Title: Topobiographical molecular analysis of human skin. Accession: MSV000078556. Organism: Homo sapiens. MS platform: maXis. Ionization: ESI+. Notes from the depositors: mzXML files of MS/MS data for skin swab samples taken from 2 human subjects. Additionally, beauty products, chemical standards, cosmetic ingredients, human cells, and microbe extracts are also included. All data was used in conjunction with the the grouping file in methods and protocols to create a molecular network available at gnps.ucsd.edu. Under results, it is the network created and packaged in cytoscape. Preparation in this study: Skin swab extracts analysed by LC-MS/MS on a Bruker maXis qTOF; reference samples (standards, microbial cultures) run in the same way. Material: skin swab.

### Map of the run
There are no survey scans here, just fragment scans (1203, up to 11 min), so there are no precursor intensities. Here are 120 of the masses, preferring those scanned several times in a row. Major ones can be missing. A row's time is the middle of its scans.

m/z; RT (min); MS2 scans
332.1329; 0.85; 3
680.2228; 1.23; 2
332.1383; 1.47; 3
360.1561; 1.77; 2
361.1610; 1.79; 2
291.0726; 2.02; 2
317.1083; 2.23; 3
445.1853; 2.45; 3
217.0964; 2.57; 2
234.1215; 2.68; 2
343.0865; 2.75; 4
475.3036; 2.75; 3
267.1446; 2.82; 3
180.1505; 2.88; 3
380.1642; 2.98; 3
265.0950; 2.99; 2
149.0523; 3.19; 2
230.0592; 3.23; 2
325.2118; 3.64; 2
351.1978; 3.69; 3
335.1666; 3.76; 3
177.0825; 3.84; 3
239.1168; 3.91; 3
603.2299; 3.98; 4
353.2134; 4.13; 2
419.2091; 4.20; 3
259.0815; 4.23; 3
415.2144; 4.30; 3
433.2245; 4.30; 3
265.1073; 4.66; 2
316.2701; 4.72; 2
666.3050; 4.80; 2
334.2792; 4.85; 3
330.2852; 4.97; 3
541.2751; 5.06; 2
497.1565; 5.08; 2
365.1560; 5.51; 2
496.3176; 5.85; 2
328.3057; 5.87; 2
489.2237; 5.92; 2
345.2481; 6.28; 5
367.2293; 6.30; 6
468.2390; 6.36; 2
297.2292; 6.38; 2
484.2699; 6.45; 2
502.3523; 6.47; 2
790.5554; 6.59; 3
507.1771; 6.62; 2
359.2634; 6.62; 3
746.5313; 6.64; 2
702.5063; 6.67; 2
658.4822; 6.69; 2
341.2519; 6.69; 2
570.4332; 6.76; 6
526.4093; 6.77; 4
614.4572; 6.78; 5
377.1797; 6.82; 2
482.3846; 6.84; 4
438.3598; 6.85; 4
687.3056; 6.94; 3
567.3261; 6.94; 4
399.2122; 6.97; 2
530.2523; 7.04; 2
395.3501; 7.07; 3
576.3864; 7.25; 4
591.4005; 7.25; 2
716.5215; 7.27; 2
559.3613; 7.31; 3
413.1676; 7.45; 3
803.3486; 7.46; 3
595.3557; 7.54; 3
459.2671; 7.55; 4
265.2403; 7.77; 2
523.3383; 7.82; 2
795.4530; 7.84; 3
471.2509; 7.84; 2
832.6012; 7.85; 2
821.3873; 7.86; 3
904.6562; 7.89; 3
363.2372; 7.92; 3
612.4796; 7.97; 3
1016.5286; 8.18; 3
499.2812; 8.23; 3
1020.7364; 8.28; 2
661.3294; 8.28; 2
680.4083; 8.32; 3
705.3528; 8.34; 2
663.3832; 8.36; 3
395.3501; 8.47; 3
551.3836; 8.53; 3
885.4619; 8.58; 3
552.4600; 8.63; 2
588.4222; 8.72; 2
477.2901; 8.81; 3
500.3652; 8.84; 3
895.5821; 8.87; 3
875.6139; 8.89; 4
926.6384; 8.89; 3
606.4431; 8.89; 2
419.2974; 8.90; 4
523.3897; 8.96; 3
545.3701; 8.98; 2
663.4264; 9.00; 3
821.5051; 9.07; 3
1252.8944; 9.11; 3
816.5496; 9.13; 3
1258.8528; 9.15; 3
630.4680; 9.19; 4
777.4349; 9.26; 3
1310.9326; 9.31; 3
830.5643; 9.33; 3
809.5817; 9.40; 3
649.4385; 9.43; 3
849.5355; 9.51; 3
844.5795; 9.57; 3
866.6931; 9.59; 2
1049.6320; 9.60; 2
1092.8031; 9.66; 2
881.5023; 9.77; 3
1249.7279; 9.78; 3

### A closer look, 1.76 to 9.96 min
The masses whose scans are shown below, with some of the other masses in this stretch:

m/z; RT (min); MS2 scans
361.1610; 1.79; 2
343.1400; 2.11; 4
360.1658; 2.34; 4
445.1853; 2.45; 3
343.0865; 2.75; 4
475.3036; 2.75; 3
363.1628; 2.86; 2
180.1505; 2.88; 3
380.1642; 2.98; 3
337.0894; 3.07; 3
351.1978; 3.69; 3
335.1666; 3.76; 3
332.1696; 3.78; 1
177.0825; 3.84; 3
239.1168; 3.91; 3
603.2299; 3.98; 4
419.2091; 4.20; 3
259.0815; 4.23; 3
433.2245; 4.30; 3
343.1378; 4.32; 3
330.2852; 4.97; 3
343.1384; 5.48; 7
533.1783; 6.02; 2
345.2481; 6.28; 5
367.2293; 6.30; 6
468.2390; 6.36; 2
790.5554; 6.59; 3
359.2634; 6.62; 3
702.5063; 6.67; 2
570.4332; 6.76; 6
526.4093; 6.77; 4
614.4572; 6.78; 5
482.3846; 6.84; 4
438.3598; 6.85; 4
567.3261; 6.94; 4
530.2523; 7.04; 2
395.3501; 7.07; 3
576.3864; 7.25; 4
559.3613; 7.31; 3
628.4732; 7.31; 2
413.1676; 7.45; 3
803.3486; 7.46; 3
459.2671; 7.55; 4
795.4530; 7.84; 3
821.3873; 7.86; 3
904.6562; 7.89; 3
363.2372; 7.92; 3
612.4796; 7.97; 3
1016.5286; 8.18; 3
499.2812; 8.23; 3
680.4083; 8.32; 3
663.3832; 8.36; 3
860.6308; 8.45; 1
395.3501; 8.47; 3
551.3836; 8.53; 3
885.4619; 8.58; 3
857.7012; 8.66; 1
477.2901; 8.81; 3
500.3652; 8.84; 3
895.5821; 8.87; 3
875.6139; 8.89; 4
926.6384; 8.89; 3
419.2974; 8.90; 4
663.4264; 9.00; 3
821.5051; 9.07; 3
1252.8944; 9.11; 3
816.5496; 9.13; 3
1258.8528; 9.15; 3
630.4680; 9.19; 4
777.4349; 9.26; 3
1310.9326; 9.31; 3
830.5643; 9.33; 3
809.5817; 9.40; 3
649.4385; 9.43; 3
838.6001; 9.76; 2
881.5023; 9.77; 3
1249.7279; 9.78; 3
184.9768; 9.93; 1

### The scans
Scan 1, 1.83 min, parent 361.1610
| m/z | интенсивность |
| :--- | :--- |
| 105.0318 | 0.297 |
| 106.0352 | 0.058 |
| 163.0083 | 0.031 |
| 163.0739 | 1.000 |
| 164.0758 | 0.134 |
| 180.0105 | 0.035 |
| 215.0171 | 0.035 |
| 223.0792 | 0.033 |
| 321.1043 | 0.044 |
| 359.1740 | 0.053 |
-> Ion formula probably C20H25O6+. This ion alone may not settle the call.
Annotated peaks: 163.0739: C10H11O2+ | 105.0318: C7H5O+

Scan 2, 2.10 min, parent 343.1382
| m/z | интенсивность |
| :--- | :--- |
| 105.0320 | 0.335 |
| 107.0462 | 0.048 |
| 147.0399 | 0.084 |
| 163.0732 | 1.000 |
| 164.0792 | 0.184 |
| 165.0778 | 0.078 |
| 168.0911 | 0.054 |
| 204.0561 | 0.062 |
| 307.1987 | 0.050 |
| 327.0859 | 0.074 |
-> Ion formula probably C16H23O8+.
Ranked candidates for C16H22O8 [M+H]+: 0.10 O=C(OCCCOC1OC(CO)C(O)C(O)C1O)c1ccccc1 (in silico) | 0.90 none of these
Annotated peaks: 163.0732: C10H11O2+ | 105.0320: C7H5O+

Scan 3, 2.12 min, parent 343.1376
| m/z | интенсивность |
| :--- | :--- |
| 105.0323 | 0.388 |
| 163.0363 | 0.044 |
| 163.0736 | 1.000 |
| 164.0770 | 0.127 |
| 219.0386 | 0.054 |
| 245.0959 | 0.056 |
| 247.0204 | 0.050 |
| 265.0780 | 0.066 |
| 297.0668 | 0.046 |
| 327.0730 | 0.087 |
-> Ion formula probably C16H23O8+. This ion alone may not settle the call.
Annotated peaks: 163.0736: C10H11O2+ | 163.0363: C9H7O3+ | 105.0323: C7H5O+

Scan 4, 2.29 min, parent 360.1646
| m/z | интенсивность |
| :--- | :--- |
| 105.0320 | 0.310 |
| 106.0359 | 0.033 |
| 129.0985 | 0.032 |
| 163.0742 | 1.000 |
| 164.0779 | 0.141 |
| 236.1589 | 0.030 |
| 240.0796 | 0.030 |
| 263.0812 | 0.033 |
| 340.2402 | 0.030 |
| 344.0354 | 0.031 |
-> Likely formula C16H22O8 ([M+NH4]+, ion C16H26NO8+). A better scan would help confirm this.
Annotated peaks: 163.0742: C10H11O2+ | 105.0320: C7H5O+

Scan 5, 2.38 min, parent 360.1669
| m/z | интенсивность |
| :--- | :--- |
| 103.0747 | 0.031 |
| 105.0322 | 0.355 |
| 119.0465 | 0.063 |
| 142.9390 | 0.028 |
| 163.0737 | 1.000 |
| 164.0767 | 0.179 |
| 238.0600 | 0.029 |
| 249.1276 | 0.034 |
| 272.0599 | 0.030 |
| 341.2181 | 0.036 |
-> Ion formula probably C16H26NO8+. A better scan would help confirm this.
Annotated peaks: 163.0737: C10H11O2+ | 105.0322: C7H5O+

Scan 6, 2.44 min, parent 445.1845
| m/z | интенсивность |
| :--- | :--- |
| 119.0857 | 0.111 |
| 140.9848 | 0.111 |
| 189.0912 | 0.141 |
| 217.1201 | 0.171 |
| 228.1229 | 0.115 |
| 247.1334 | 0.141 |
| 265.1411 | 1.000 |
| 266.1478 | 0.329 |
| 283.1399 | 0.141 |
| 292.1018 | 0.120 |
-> Ion formula probably C22H30NaO8+. A better scan would help confirm this.
Annotated peaks: 283.1399: C11H23O8+ | 247.1334: C15H19O3+ | 189.0912: C12H13O2+ | 119.0857: C9H11+

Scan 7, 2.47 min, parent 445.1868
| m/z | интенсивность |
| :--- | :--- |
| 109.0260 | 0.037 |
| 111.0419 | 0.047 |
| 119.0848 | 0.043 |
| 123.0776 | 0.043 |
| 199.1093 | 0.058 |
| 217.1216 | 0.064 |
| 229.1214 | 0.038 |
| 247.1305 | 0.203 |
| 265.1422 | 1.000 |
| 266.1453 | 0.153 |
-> Ion formula probably C22H30NaO8+. A better scan would help confirm this.
Annotated peaks: 217.1216: C14H17O2+ | 123.0776: C6H12NaO+ | 119.0848: C9H11+

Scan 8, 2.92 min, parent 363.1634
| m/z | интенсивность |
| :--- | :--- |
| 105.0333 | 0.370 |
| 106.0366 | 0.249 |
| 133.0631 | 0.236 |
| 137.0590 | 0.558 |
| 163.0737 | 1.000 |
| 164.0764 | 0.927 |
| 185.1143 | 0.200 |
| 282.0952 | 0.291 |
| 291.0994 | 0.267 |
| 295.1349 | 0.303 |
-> Ion formula probably C20H24FO5+. A better scan would help confirm this.
Annotated peaks: 295.1349: C16H20FO4+ (C4H4O lost) | 291.0994: C16H16FO4+ (C4H8O lost) | 185.1143: C10H17O3+ | 133.0631: C9H9O+

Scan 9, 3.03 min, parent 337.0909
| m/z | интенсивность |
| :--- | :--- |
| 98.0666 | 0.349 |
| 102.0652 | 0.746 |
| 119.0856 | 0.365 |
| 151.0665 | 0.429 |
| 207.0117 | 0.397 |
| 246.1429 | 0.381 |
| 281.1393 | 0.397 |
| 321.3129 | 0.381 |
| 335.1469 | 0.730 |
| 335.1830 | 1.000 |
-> Ion formula probably C16H17O8+. This ion alone may not settle the call.

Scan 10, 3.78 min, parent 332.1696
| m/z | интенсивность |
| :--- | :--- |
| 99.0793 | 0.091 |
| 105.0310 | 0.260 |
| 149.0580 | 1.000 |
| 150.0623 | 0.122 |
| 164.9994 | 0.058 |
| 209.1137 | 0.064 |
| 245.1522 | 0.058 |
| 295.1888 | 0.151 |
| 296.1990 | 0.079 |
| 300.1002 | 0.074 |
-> Ion formula probably C15H26NO7+. This spectrum alone may not be enough to confirm it.
Annotated peaks: 209.1137: C12H17O3+ | 149.0580: C9H9O2+ | 105.0310: C7H5O+ | 99.0793: C6H11O+

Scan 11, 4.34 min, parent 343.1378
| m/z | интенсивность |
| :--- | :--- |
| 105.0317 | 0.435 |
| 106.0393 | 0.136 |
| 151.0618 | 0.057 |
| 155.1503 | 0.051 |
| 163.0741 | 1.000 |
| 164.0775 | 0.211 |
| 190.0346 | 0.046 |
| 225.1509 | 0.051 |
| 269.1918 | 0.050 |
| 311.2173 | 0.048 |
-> Ion formula probably C16H23O8+. This ion alone may not settle the call.
Annotated peaks: 163.0741: C10H11O2+ | 105.0317: C7H5O+

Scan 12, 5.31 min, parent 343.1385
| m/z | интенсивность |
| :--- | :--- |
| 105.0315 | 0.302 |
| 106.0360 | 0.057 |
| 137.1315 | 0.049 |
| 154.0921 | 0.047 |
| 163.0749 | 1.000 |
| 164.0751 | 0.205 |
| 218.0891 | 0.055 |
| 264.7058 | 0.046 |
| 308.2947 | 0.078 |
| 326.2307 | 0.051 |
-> Ion formula probably C16H23O8+. This ion alone may not settle the call.
Annotated peaks: 163.0749: C10H11O2+ | 137.1315: C10H17+ | 105.0315: C7H5O+

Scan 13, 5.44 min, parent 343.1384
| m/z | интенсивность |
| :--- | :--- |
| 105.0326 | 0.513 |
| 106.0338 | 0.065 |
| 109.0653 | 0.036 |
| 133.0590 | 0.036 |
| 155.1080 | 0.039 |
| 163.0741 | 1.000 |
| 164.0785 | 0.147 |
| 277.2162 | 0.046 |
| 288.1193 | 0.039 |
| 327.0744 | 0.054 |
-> Ion formula probably C16H23O8+. This ion alone may not settle the call.
Annotated peaks: 163.0741: C10H11O2+ | 105.0326: C7H5O+

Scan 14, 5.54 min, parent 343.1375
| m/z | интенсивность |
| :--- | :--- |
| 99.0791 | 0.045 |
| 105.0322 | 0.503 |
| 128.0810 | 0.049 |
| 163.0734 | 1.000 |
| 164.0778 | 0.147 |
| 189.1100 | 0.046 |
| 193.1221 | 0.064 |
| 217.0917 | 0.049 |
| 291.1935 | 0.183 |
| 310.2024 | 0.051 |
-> Ion formula probably C16H23O8+.
Ranked candidates for C16H22O8 [M+H]+: 0.10 O=C(OCCCOC1OC(CO)C(O)C(O)C1O)c1ccccc1 (in silico) | 0.90 none of these
Annotated peaks: 193.1221: C12H17O2+ | 189.1100: C9H17O4+ | 163.0734: C10H11O2+ | 105.0322: C7H5O+ | 99.0791: C6H11O+

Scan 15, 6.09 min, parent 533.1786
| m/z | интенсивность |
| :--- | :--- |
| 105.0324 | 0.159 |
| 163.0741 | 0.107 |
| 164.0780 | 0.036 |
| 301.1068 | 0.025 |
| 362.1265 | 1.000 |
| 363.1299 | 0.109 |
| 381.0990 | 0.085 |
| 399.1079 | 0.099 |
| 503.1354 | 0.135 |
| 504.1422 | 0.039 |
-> Ion formula probably C30H29O9+. This ion alone may not settle the call.
Annotated peaks: 503.1354: C28H23O9+ (C2H6 lost) | 399.1079: C21H19O8+ | 381.0990: C21H17O7+ | 163.0741: C10H11O2+ | 105.0324: C7H5O+

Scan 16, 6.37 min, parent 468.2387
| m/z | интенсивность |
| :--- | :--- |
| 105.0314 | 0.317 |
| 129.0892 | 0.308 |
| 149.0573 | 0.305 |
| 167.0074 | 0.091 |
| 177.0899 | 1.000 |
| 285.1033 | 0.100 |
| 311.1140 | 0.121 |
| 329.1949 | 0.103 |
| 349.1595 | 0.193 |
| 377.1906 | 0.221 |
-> Ion formula probably C20H38NO11+. This spectrum alone may not be enough to confirm it.
Annotated peaks: 349.1595: C19H25O6+ | 329.1949: C17H29O6+ | 177.0899: C11H13O2+ | 149.0573: C9H9O2+ | 129.0892: C7H13O2+ | 105.0314: C7H5O+

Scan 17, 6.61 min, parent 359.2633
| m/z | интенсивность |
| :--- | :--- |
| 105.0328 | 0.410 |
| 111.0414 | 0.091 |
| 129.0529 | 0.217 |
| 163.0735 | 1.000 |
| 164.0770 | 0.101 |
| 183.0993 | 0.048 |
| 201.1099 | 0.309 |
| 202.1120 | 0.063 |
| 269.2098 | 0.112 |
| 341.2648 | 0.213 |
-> Reads as magnesium adduct ion (MgC17H36N4ONa+).

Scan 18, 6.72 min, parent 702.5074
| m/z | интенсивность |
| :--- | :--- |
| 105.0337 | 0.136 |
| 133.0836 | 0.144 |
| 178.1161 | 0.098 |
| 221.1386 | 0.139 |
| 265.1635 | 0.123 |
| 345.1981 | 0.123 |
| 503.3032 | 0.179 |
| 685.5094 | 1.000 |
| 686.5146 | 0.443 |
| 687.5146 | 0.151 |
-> Ion formula probably C38H73NO8P+. This spectrum alone may not be enough to confirm it.

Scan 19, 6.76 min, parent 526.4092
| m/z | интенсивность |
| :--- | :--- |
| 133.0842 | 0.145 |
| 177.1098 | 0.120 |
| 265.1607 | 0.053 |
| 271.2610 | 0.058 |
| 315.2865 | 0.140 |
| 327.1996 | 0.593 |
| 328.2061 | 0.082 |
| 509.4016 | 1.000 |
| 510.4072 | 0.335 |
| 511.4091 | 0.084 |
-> Ion formula probably C30H56NO6+. This ion alone may not settle the call.
Annotated peaks: 328.2061: C17H30NO5+ | 315.2865: C19H39O3+ | 271.2610: C17H35O2+ | 265.1607: C12H25O6+

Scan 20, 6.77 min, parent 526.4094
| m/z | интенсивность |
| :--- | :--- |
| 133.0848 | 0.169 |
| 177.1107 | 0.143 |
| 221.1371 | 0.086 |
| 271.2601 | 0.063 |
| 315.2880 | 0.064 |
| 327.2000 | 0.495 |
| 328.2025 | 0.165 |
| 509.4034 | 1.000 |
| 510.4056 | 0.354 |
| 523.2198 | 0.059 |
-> Ion formula probably C30H56NO6+. This ion alone may not settle the call.
Annotated peaks: 315.2880: C19H39O3+ | 271.2601: C17H35O2+

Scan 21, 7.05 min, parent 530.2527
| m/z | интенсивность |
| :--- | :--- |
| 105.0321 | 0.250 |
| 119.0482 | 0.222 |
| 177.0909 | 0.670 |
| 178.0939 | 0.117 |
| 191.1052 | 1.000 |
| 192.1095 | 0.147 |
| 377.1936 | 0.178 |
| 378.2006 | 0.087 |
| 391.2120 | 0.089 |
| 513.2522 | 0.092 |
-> Ion formula probably C32H36NO6+.
Annotated peaks: 377.1936: C21H29O6+ | 191.1052: C12H15O2+ | 177.0909: C11H13O2+ | 119.0482: C8H7O+ | 105.0321: C7H5O+

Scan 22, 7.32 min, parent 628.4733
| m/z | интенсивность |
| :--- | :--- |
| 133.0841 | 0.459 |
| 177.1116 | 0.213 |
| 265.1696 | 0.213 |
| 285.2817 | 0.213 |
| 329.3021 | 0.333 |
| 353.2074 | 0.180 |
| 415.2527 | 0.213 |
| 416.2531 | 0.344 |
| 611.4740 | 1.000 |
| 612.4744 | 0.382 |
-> Ion formula probably C34H66N3O5S+.
Ranked candidates for C34H65N3O5S [M+H]+: 0.34 Squalamine, CC(C)C(CCC(C)C1CCC2C3C(O)CC4CC(NCCCNCCCCN)CCC4(C)C3CCC12C)OS(=O)(=O)O | 0.66 none of these
Annotated peaks: 416.2531: C20H38N3O4S+ | 415.2527: C22H39O5S+ | 329.3021: C20H41O3+

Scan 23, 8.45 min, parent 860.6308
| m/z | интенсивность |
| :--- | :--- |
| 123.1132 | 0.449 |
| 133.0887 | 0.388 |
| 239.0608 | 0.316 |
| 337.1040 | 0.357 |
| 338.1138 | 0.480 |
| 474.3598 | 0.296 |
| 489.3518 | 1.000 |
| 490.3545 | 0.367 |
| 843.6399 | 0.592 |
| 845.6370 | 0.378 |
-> Ion formula probably C43H90NO15+. This spectrum alone may not be enough to confirm it.

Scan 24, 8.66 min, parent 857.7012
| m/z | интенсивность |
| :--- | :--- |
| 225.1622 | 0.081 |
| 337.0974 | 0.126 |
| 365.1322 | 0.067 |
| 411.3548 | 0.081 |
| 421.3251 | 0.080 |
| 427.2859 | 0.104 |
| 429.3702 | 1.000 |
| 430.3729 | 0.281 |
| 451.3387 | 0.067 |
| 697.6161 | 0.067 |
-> Ion formula probably C57H93O5+.
Annotated peaks: 429.3702: C29H49O2+ | 427.2859: C27H39O4+ | 421.3251: C26H45O4+ | 225.1622: C17H21+

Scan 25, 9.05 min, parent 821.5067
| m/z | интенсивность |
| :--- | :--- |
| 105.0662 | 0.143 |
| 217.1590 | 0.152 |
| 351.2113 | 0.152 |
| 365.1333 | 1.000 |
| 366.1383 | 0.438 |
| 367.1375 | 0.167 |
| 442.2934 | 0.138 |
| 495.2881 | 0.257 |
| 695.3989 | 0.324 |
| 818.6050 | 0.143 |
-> Ion formula probably C43H74NaO13+. This ion alone may not settle the call.
Annotated peaks: 217.1590: C15H21O+

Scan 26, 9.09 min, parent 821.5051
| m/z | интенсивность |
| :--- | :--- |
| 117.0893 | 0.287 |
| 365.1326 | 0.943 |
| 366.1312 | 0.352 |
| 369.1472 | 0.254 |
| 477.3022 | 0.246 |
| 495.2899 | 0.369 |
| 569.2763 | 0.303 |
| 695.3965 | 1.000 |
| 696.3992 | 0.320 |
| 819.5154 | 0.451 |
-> Likely formula C43H74O13 ([M+Na]+, ion C43H74NaO13+). This ion alone may not settle the call.
Annotated peaks: 117.0893: C6H13O2+

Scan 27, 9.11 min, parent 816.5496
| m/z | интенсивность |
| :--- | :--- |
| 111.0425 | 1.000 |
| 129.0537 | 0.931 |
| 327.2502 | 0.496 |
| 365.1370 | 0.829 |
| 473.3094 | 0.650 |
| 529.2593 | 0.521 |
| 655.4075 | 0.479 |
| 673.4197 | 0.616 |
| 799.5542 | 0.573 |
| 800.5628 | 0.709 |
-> Appears at about the same time as scan 26, and together they fit one molecule, C43H74O13, as [M+Na]+ there and [M+NH4]+ here. That would make the ion C43H78NO13+.
Annotated peaks: 673.4197: C35H61O12+ | 655.4075: C35H59O11+ | 529.2593: C26H41O11+ | 473.3094: C25H45O8+ | 365.1370: C22H21O5+ | 327.2502: C19H35O4+ | 129.0537: C6H9O3+ | 111.0425: C6H7O2+

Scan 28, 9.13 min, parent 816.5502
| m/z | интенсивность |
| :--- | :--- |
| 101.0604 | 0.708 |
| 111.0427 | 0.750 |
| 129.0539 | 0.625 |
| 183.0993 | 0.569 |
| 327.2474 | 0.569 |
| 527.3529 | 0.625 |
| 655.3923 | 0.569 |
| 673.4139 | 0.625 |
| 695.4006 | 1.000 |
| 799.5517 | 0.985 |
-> Elutes with scan 26, and together they fit one molecule, C43H74O13, as [M+Na]+ there and [M+NH4]+ here. That would make the ion C43H78NO13+.
Annotated peaks: 673.4139: C35H61O12+ | 527.3529: C29H51O8+ | 327.2474: C19H35O4+ | 183.0993: C10H15O3+ | 129.0539: C6H9O3+ | 111.0427: C6H7O2+ | 101.0604: C5H9O2+

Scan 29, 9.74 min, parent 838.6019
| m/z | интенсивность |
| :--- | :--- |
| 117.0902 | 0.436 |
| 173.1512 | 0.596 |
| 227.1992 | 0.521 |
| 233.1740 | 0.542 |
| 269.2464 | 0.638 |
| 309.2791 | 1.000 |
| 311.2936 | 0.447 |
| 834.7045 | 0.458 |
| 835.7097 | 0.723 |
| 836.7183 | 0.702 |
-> Ion formula probably C45H85NNaO11+. This ion alone may not settle the call.
Annotated peaks: 311.2936: C20H39O2+ | 309.2791: C20H37O2+ | 269.2464: C17H33O2+ | 233.1740: C12H25O4+ | 227.1992: C14H27O2+ | 173.1512: C10H21O2+ | 117.0902: C6H13O2+

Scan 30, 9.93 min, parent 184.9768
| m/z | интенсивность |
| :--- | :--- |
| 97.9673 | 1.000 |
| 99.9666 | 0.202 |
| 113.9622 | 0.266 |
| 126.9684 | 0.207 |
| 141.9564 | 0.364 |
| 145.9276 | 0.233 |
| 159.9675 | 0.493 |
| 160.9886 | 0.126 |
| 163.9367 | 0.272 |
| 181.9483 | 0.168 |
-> Likely inorganic or metal-containing ion.

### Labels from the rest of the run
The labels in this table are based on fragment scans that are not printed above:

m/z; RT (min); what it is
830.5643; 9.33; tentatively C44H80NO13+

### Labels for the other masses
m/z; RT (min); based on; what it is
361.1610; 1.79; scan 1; tentatively C20H25O6+
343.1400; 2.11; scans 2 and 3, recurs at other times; tentatively C16H23O8+ (perhaps background, or a peak's tail)
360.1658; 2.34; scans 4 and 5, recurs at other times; probably C16H22O8 [M+NH4]+ (perhaps background, or a peak's tail)
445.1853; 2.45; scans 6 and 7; tentatively C22H30NaO8+
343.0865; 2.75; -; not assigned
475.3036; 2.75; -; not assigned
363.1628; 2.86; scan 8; tentatively C20H24FO5+
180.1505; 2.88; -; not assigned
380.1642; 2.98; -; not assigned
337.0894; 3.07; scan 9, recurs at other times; tentatively C16H17O8+ (perhaps background, or a peak's tail)
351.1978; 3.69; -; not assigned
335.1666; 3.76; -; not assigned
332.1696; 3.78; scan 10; tentatively C15H26NO7+
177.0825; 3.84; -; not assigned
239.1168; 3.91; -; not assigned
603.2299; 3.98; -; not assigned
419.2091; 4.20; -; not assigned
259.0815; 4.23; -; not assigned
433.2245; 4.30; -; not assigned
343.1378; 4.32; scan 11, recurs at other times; tentatively C16H23O8+ (perhaps background, or a peak's tail)
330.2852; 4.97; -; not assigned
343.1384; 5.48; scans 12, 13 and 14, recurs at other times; tentatively C16H23O8+ (perhaps background, or a peak's tail)
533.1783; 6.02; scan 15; tentatively C30H29O9+
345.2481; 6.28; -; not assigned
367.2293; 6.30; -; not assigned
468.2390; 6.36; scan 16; tentatively C20H38NO11+
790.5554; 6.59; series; likely an ethoxylated polymer, in a series 44.026 Da apart in neutral mass
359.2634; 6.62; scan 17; probably a magnesium adduct ion
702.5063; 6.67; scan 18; tentatively C38H73NO8P+, in a PEG-type series, so probably a contaminant
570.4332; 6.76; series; likely an ethoxylated polymer, in a series 44.026 Da apart in neutral mass
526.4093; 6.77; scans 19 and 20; tentatively C30H56NO6+, in a PEG-type series, so probably a contaminant
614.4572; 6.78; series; likely an ethoxylated polymer, in a series 44.026 Da apart in neutral mass
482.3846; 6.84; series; likely an ethoxylated polymer, in a series 44.026 Da apart in neutral mass
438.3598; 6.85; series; likely an ethoxylated polymer, in a series 44.026 Da apart in neutral mass
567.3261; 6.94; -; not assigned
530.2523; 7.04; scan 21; tentatively C32H36NO6+
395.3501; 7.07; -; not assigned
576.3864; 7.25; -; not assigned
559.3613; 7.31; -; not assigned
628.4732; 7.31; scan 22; tentatively C34H66N3O5S+
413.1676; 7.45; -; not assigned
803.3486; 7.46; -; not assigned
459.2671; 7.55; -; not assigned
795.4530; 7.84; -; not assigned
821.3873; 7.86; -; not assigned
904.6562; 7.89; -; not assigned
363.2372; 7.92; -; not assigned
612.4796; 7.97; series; likely an ethoxylated polymer, in a series 44.026 Da apart in neutral mass
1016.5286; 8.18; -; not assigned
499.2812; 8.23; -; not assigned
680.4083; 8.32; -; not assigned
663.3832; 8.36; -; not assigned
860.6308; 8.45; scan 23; tentatively C43H90NO15+
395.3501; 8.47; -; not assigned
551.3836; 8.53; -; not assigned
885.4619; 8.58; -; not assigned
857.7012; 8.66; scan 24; tentatively C57H93O5+
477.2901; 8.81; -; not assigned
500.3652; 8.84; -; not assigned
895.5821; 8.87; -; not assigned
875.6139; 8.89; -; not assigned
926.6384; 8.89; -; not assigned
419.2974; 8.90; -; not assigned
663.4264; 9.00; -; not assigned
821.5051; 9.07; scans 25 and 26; probably C43H74O13 [M+Na]+
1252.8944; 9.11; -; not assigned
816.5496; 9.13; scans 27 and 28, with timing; probably [M+NH4]+ of the molecule that gives 821.5051 (C43H74O13)
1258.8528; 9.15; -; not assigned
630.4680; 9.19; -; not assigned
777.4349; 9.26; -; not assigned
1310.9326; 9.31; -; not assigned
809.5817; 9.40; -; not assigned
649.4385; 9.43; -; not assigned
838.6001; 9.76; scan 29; tentatively C45H85NNaO11+
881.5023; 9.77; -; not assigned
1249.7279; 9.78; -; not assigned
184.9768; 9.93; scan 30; probably an inorganic or metal-containing ion

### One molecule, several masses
- At 9.07 min, 2 masses probably come from one molecule, C43H74O13: 821.5051 [M+Na]+ and 816.5496 [M+NH4]+.